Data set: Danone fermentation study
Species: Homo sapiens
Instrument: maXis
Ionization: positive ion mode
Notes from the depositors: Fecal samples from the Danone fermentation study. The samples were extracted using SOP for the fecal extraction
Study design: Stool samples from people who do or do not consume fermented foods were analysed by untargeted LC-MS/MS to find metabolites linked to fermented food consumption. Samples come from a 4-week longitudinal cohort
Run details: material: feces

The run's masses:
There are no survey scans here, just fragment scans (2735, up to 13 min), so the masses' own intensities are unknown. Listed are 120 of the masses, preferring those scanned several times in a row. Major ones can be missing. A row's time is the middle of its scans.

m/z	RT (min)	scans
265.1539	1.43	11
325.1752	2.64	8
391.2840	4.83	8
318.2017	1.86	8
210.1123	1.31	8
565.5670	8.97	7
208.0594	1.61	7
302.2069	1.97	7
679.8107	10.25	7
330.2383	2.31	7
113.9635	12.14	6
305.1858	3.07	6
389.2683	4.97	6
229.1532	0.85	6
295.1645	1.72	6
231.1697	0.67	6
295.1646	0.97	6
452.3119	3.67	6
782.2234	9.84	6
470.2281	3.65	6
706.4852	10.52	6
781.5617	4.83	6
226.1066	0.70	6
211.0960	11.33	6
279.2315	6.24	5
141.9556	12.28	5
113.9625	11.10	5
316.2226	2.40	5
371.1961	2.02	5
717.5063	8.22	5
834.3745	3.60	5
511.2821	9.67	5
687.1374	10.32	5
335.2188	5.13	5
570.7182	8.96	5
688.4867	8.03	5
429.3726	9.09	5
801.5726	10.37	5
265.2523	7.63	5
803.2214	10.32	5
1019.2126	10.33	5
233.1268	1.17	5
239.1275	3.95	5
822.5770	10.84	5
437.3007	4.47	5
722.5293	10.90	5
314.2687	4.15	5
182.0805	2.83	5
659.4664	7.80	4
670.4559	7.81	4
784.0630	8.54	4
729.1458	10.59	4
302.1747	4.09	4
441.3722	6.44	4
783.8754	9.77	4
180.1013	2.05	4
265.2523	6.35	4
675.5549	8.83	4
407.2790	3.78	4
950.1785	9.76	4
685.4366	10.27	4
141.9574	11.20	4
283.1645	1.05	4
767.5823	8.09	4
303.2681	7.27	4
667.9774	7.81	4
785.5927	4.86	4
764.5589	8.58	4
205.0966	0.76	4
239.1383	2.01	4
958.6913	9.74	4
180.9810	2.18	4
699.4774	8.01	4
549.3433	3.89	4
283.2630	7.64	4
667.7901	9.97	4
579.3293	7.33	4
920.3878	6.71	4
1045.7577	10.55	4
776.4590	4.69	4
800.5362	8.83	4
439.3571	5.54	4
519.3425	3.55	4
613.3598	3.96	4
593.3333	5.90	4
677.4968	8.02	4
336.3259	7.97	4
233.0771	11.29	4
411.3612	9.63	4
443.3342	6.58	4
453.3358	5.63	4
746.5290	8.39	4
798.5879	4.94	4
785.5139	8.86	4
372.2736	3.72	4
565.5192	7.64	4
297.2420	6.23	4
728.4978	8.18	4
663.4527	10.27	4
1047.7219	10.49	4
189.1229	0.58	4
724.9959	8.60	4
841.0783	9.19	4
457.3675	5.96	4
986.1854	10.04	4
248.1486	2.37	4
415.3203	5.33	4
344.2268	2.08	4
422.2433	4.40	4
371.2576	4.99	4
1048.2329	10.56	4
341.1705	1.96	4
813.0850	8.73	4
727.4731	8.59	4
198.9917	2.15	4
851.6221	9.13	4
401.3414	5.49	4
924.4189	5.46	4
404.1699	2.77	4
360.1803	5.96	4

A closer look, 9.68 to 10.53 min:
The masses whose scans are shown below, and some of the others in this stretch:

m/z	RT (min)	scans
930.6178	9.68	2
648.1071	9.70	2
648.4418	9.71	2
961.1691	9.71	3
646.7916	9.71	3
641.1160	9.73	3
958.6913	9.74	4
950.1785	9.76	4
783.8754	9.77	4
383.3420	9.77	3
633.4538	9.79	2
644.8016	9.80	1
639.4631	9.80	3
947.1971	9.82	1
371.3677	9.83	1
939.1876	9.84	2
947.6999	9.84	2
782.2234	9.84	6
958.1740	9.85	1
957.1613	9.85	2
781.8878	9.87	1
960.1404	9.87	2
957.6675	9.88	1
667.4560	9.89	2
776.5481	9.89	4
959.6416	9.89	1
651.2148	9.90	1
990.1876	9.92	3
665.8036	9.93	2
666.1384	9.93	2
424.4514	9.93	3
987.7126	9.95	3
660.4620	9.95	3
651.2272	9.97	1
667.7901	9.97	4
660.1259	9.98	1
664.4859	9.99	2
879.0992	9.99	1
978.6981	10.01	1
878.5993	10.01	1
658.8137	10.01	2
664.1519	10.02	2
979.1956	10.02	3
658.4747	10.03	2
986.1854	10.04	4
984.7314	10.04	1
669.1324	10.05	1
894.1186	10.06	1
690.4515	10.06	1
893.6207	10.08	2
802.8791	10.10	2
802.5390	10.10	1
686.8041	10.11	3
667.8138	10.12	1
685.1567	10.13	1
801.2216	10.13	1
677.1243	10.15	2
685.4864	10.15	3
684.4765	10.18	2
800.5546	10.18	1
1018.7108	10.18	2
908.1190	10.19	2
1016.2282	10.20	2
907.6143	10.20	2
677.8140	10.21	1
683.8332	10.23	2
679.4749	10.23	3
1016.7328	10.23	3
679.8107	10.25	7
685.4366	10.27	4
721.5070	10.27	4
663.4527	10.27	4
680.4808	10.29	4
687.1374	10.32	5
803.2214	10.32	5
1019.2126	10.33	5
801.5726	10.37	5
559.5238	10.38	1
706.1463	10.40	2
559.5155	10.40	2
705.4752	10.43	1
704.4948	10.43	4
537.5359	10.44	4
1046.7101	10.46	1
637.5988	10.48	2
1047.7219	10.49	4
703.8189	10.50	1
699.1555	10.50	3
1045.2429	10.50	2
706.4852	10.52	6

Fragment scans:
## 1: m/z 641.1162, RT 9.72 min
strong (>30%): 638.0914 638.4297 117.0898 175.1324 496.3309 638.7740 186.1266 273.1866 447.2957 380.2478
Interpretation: Best ion formula, uncertain: C30H25O16+. A better scan would help confirm this. Some main peaks are unassigned, so the spectrum may be mixed.

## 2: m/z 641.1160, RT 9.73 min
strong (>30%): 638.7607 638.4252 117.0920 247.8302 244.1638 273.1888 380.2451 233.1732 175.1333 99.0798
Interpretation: Best ion formula, uncertain: C30H25O16+. A better scan would help confirm this. Some main peaks are unassigned, so the spectrum may be mixed.

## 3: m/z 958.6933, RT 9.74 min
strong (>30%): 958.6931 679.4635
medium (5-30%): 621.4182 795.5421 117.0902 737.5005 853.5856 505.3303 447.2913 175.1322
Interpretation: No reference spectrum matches. Formula: undetermined. By mass alone: 117.0902 C6H13O2+.

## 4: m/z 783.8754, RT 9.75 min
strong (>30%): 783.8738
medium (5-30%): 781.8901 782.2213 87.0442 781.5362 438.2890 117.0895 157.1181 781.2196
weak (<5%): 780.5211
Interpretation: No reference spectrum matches. Formula: undetermined. By mass alone: 87.0442 C4H7O2+.

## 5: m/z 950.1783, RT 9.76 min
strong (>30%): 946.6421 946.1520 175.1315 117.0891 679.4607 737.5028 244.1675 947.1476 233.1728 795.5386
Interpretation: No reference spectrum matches. Formula: undetermined.

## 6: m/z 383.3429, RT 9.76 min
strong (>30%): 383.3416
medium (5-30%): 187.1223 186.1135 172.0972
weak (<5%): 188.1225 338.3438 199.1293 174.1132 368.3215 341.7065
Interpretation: Best ion formula, uncertain: C26H43N2+. A better scan would help confirm this.
Peaks: 383.3416 C26H43N2+ (precursor); 187.1223 C12H15N2+; 186.1135 C12H14N2+•

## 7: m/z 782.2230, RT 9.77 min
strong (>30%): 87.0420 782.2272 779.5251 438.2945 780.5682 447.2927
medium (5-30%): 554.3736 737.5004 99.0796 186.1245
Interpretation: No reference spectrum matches. Formula: undetermined. By mass alone: 99.0796 C6H11O+.

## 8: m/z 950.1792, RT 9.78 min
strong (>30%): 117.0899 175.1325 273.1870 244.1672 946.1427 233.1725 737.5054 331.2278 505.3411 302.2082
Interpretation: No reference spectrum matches. Formula: undetermined.

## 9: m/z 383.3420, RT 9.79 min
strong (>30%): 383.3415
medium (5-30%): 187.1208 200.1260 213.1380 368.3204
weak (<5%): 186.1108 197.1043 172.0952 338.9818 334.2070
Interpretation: Best ion formula, uncertain: C26H43N2+. A better scan would help confirm this.

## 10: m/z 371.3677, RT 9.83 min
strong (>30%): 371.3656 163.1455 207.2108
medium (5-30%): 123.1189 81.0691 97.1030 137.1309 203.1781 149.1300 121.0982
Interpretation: Best ion formula, uncertain: C27H47+.

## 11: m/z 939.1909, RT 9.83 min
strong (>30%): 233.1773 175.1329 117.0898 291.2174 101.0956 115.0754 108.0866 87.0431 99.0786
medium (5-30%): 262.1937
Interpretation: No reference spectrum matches. Formula: undetermined. By mass alone: 115.0754 C6H11O2+, 101.0956 C6H13O+, 87.0431 C4H7O2+.

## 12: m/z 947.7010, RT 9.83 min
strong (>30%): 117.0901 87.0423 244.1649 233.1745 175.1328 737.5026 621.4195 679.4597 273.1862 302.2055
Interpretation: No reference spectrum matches. Formula: undetermined. By mass alone: 117.0901 C6H13O2+.

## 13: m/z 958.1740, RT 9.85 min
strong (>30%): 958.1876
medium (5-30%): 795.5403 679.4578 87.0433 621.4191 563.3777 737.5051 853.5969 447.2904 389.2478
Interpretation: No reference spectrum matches. Formula: undetermined. By mass alone: 87.0433 C4H7O2+.

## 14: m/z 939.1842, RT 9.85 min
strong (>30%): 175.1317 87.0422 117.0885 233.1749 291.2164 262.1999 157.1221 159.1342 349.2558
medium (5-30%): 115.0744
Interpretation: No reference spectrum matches. Formula: undetermined. By mass alone: 115.0744 C6H11O2+.

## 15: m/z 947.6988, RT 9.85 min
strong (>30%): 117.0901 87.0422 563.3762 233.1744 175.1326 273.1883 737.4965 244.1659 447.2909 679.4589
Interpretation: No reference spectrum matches. Formula: undetermined. By mass alone: 117.0901 C6H13O2+.

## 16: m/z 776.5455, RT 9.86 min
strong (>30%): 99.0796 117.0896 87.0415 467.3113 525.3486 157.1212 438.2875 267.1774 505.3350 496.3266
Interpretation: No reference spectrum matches. Formula: undetermined. By mass alone: 157.1212 C9H17O2+, 99.0796 C6H11O+.

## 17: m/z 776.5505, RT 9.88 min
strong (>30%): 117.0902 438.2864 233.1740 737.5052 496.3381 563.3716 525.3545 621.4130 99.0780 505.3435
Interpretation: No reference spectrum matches. Formula: undetermined. By mass alone: 117.0902 C6H13O2+.

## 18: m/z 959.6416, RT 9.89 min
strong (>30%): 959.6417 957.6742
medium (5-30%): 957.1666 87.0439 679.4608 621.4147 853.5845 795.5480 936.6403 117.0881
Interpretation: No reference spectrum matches. Formula: undetermined. By mass alone: 87.0439 C4H7O2+.

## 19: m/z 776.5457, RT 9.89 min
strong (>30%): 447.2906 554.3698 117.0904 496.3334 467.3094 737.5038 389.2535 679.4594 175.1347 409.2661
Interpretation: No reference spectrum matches. Formula: undetermined. By mass alone: 117.0904 C6H13O2+.

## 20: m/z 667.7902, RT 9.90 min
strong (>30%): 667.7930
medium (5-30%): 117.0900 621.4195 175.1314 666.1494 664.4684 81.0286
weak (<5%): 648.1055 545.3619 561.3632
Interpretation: Reads as inorganic or metal-containing ion. A better scan would help confirm this.

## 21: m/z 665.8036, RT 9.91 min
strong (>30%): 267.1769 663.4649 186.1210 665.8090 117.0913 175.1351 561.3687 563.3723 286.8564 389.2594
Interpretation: Reads as inorganic or metal-containing ion. A better scan would help confirm this.

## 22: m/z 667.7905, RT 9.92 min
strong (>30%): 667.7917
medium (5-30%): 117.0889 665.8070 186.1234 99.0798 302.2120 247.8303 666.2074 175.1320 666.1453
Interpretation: Reads as inorganic or metal-containing ion. A better scan would help confirm this.

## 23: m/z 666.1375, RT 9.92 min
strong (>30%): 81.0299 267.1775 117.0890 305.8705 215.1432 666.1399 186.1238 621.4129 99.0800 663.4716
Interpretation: Reads as inorganic or metal-containing ion. A better scan would help confirm this.

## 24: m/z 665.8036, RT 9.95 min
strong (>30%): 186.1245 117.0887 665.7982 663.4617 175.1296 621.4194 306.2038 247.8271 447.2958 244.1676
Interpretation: Reads as inorganic or metal-containing ion. A better scan would help confirm this.

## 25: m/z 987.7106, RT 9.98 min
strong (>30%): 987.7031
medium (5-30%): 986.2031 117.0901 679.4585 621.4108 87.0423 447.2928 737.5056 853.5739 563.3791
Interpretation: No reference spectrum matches. Formula: undetermined. By mass alone: 117.0901 C6H13O2+.

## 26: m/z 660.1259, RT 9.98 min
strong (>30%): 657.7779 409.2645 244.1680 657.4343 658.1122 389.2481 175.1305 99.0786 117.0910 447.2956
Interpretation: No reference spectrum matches. Formula: undetermined. By mass alone: 117.0910 C6H13O2+.

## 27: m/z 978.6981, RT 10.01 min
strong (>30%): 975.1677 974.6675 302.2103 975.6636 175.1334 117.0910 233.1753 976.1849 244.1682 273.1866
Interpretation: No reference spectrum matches. Formula: undetermined. By mass alone: 117.0910 C6H13O2+.

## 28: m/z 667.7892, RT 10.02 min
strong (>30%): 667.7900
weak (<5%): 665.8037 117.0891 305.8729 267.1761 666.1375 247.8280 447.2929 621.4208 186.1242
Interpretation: Reads as inorganic or metal-containing ion. A better scan would help confirm this.

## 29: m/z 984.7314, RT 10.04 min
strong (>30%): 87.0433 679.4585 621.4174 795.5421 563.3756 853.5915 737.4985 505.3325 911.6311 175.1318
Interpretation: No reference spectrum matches. Formula: undetermined. By mass alone: 87.0433 C4H7O2+.

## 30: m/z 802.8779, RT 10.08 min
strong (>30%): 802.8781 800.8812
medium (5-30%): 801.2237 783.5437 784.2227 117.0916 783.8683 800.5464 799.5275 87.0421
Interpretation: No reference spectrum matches. Formula: undetermined.

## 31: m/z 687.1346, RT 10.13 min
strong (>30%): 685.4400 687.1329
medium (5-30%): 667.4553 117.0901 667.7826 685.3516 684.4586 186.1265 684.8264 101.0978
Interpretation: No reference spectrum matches. Formula: undetermined. By mass alone: 117.0901 C6H13O2+.

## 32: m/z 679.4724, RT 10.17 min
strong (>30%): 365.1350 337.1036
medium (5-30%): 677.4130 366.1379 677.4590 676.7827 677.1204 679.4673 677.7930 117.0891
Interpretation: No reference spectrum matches. Ranked ion formulas (unconfirmed): C37H68NaO9+, score 0.11.

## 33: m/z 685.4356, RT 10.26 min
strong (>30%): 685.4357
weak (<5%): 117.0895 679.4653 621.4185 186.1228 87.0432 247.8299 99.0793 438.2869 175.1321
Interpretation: Best ion formula, uncertain: C42H63NaO4P+. Another ion of the same compound would help confirm this.

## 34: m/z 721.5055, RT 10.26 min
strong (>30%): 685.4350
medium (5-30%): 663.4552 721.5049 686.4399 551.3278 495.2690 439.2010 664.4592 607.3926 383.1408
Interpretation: Best ion formula, uncertain: C44H70N2O4P+. Another ion of the same compound would help confirm this. Some main peaks are unassigned, so the spectrum may be mixed.

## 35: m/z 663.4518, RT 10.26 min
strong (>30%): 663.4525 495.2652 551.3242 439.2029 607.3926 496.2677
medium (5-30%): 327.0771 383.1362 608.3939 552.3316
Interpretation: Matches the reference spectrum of Tris(2,4-di-tert-butylphenyl)phosphate. Formula C42H63O4P, ion [M+H]+, structure CC(C)(C)c1ccc(OP(=O)(Oc2ccc(C(C)(C)C)cc2C(C)(C)C)Oc2ccc(C(C)(C)C)cc2C(C)(C)C)c(C(C)(C)C)c1. Compound class: Organic phosphoric acids and derivatives.
Peaks: 663.4525 C42H64O4P+ (precursor); 552.3316 C34H49O4P+•; 551.3242 C34H48O4P+; 495.2652 C30H40O4P+; 327.0771 C18H16O4P+

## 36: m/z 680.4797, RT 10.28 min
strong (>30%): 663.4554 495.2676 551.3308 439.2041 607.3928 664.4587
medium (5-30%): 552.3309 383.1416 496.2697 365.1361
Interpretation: Appears at about the same time as scan 35, and together they fit one molecule, C42H63O4P, as [M+H]+ there and [M+NH4]+ here. So this ion is probably C42H67NO4P+.

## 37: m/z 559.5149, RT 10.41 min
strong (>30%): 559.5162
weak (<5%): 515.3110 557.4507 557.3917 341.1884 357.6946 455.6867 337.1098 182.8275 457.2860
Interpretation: Best ion formula, uncertain: C34H68N2NaO2+. Another ion of the same compound would help confirm this.

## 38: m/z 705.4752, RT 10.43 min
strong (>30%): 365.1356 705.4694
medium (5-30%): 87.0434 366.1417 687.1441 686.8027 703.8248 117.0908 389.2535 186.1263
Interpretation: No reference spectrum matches. Formula: undetermined. By mass alone: 117.0908 C6H13O2+, 87.0434 C4H7O2+.

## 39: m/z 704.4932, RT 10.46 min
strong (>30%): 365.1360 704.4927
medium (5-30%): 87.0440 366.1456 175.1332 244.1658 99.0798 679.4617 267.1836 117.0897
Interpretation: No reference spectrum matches. Formula: undetermined. By mass alone: 99.0798 C6H11O+, 87.0440 C4H7O2+.

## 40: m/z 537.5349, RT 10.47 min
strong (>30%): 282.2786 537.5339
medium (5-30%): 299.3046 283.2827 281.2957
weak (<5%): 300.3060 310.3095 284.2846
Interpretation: Tentatively N-[2-(hexadecanoylamino)ethyl]hexadecanamide, CCCCCCCCCCCCCCCC(=O)NCCNC(=O)CCCCCCCCCCCCCCC or a related isomer (C34H68N2O2, [M+H]+). Class: Fatty Acyls.
Peaks: 537.5339 C34H69N2O2+ (precursor); 299.3046 C18H39N2O+; 282.2786 C18H36NO+

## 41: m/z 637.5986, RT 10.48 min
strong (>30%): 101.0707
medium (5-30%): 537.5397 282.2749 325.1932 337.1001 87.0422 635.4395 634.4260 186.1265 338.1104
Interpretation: Reads as inorganic or metal-containing ion. A better scan would help confirm this.

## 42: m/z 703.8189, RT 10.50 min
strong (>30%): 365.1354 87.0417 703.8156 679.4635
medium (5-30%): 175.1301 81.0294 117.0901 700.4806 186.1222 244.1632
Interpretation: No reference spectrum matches. Formula: undetermined. By mass alone: 117.0901 C6H13O2+.

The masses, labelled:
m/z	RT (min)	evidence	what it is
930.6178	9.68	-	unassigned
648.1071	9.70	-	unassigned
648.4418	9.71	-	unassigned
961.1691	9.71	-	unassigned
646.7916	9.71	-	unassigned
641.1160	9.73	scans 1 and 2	tentatively C30H25O16+ (the spectrum may be mixed)
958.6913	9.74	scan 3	unassigned
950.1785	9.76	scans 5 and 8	unassigned
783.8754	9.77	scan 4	unassigned
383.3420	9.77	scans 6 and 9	tentatively C26H43N2+
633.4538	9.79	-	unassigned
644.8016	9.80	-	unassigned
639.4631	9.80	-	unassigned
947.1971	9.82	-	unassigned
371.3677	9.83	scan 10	tentatively C27H47+
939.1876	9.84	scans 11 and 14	unassigned
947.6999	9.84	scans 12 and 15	unassigned
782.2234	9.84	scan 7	unassigned
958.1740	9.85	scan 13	unassigned
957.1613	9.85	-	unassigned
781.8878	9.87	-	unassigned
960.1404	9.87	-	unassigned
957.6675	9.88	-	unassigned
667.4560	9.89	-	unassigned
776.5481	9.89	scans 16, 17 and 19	unassigned
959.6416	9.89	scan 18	unassigned
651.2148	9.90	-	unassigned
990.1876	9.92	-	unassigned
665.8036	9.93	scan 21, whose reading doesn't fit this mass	unassigned
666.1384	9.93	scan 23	probably an inorganic or metal-containing ion
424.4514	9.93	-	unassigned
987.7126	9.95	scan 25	unassigned
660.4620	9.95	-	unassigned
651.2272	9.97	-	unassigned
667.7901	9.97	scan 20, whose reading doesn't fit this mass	unassigned
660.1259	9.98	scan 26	unassigned
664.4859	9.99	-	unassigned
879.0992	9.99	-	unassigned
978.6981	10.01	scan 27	unassigned
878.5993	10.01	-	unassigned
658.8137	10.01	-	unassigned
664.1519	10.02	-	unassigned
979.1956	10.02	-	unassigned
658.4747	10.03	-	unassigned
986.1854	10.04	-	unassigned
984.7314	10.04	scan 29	unassigned
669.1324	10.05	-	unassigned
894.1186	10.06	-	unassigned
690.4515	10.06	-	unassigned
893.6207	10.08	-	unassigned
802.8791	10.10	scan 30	unassigned
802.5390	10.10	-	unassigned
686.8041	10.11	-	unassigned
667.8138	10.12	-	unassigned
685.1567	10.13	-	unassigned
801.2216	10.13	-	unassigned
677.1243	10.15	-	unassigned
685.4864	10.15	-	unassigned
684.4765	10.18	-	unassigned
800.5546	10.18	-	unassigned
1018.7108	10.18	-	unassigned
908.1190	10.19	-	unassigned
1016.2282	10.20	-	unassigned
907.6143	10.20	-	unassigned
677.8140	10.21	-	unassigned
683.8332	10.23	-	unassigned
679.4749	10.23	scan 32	unassigned
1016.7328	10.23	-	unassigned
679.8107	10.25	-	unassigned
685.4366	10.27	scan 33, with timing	probably [M+Na]+ of the molecule that gives 663.4527 (putatively Tris(2,4-di-tert-butylphenyl)phosphate), usually a lab contaminant
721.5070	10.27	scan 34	tentatively C44H70N2O4P+ (the spectrum may be mixed)
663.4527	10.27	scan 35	putatively Tris(2,4-di-tert-butylphenyl)phosphate, C42H63O4P [M+H]+, usually a lab contaminant
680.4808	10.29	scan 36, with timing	probably [M+NH4]+ of the molecule that gives 663.4527 (putatively Tris(2,4-di-tert-butylphenyl)phosphate), usually a lab contaminant
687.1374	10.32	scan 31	unassigned
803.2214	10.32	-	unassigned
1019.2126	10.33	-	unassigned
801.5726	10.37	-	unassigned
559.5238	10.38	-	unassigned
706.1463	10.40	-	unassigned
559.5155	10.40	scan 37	tentatively C34H68N2NaO2+
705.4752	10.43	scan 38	unassigned
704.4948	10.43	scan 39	unassigned
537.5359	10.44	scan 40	tentatively N-[2-(hexadecanoylamino)ethyl]hexadecanamide or an isomer, C34H68N2O2 [M+H]+, usually a lab contaminant
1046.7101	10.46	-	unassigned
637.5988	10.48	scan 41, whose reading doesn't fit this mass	unassigned
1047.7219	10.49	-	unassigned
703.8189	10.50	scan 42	unassigned
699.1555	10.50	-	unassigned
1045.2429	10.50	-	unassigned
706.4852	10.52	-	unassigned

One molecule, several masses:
- At 10.27 min, 3 masses probably come from one molecule, putatively Tris(2,4-di-tert-butylphenyl)phosphate (C42H63O4P), usually a lab contaminant: 663.4527 [M+H]+, 685.4366 [M+Na]+ and 680.4808 [M+NH4]+.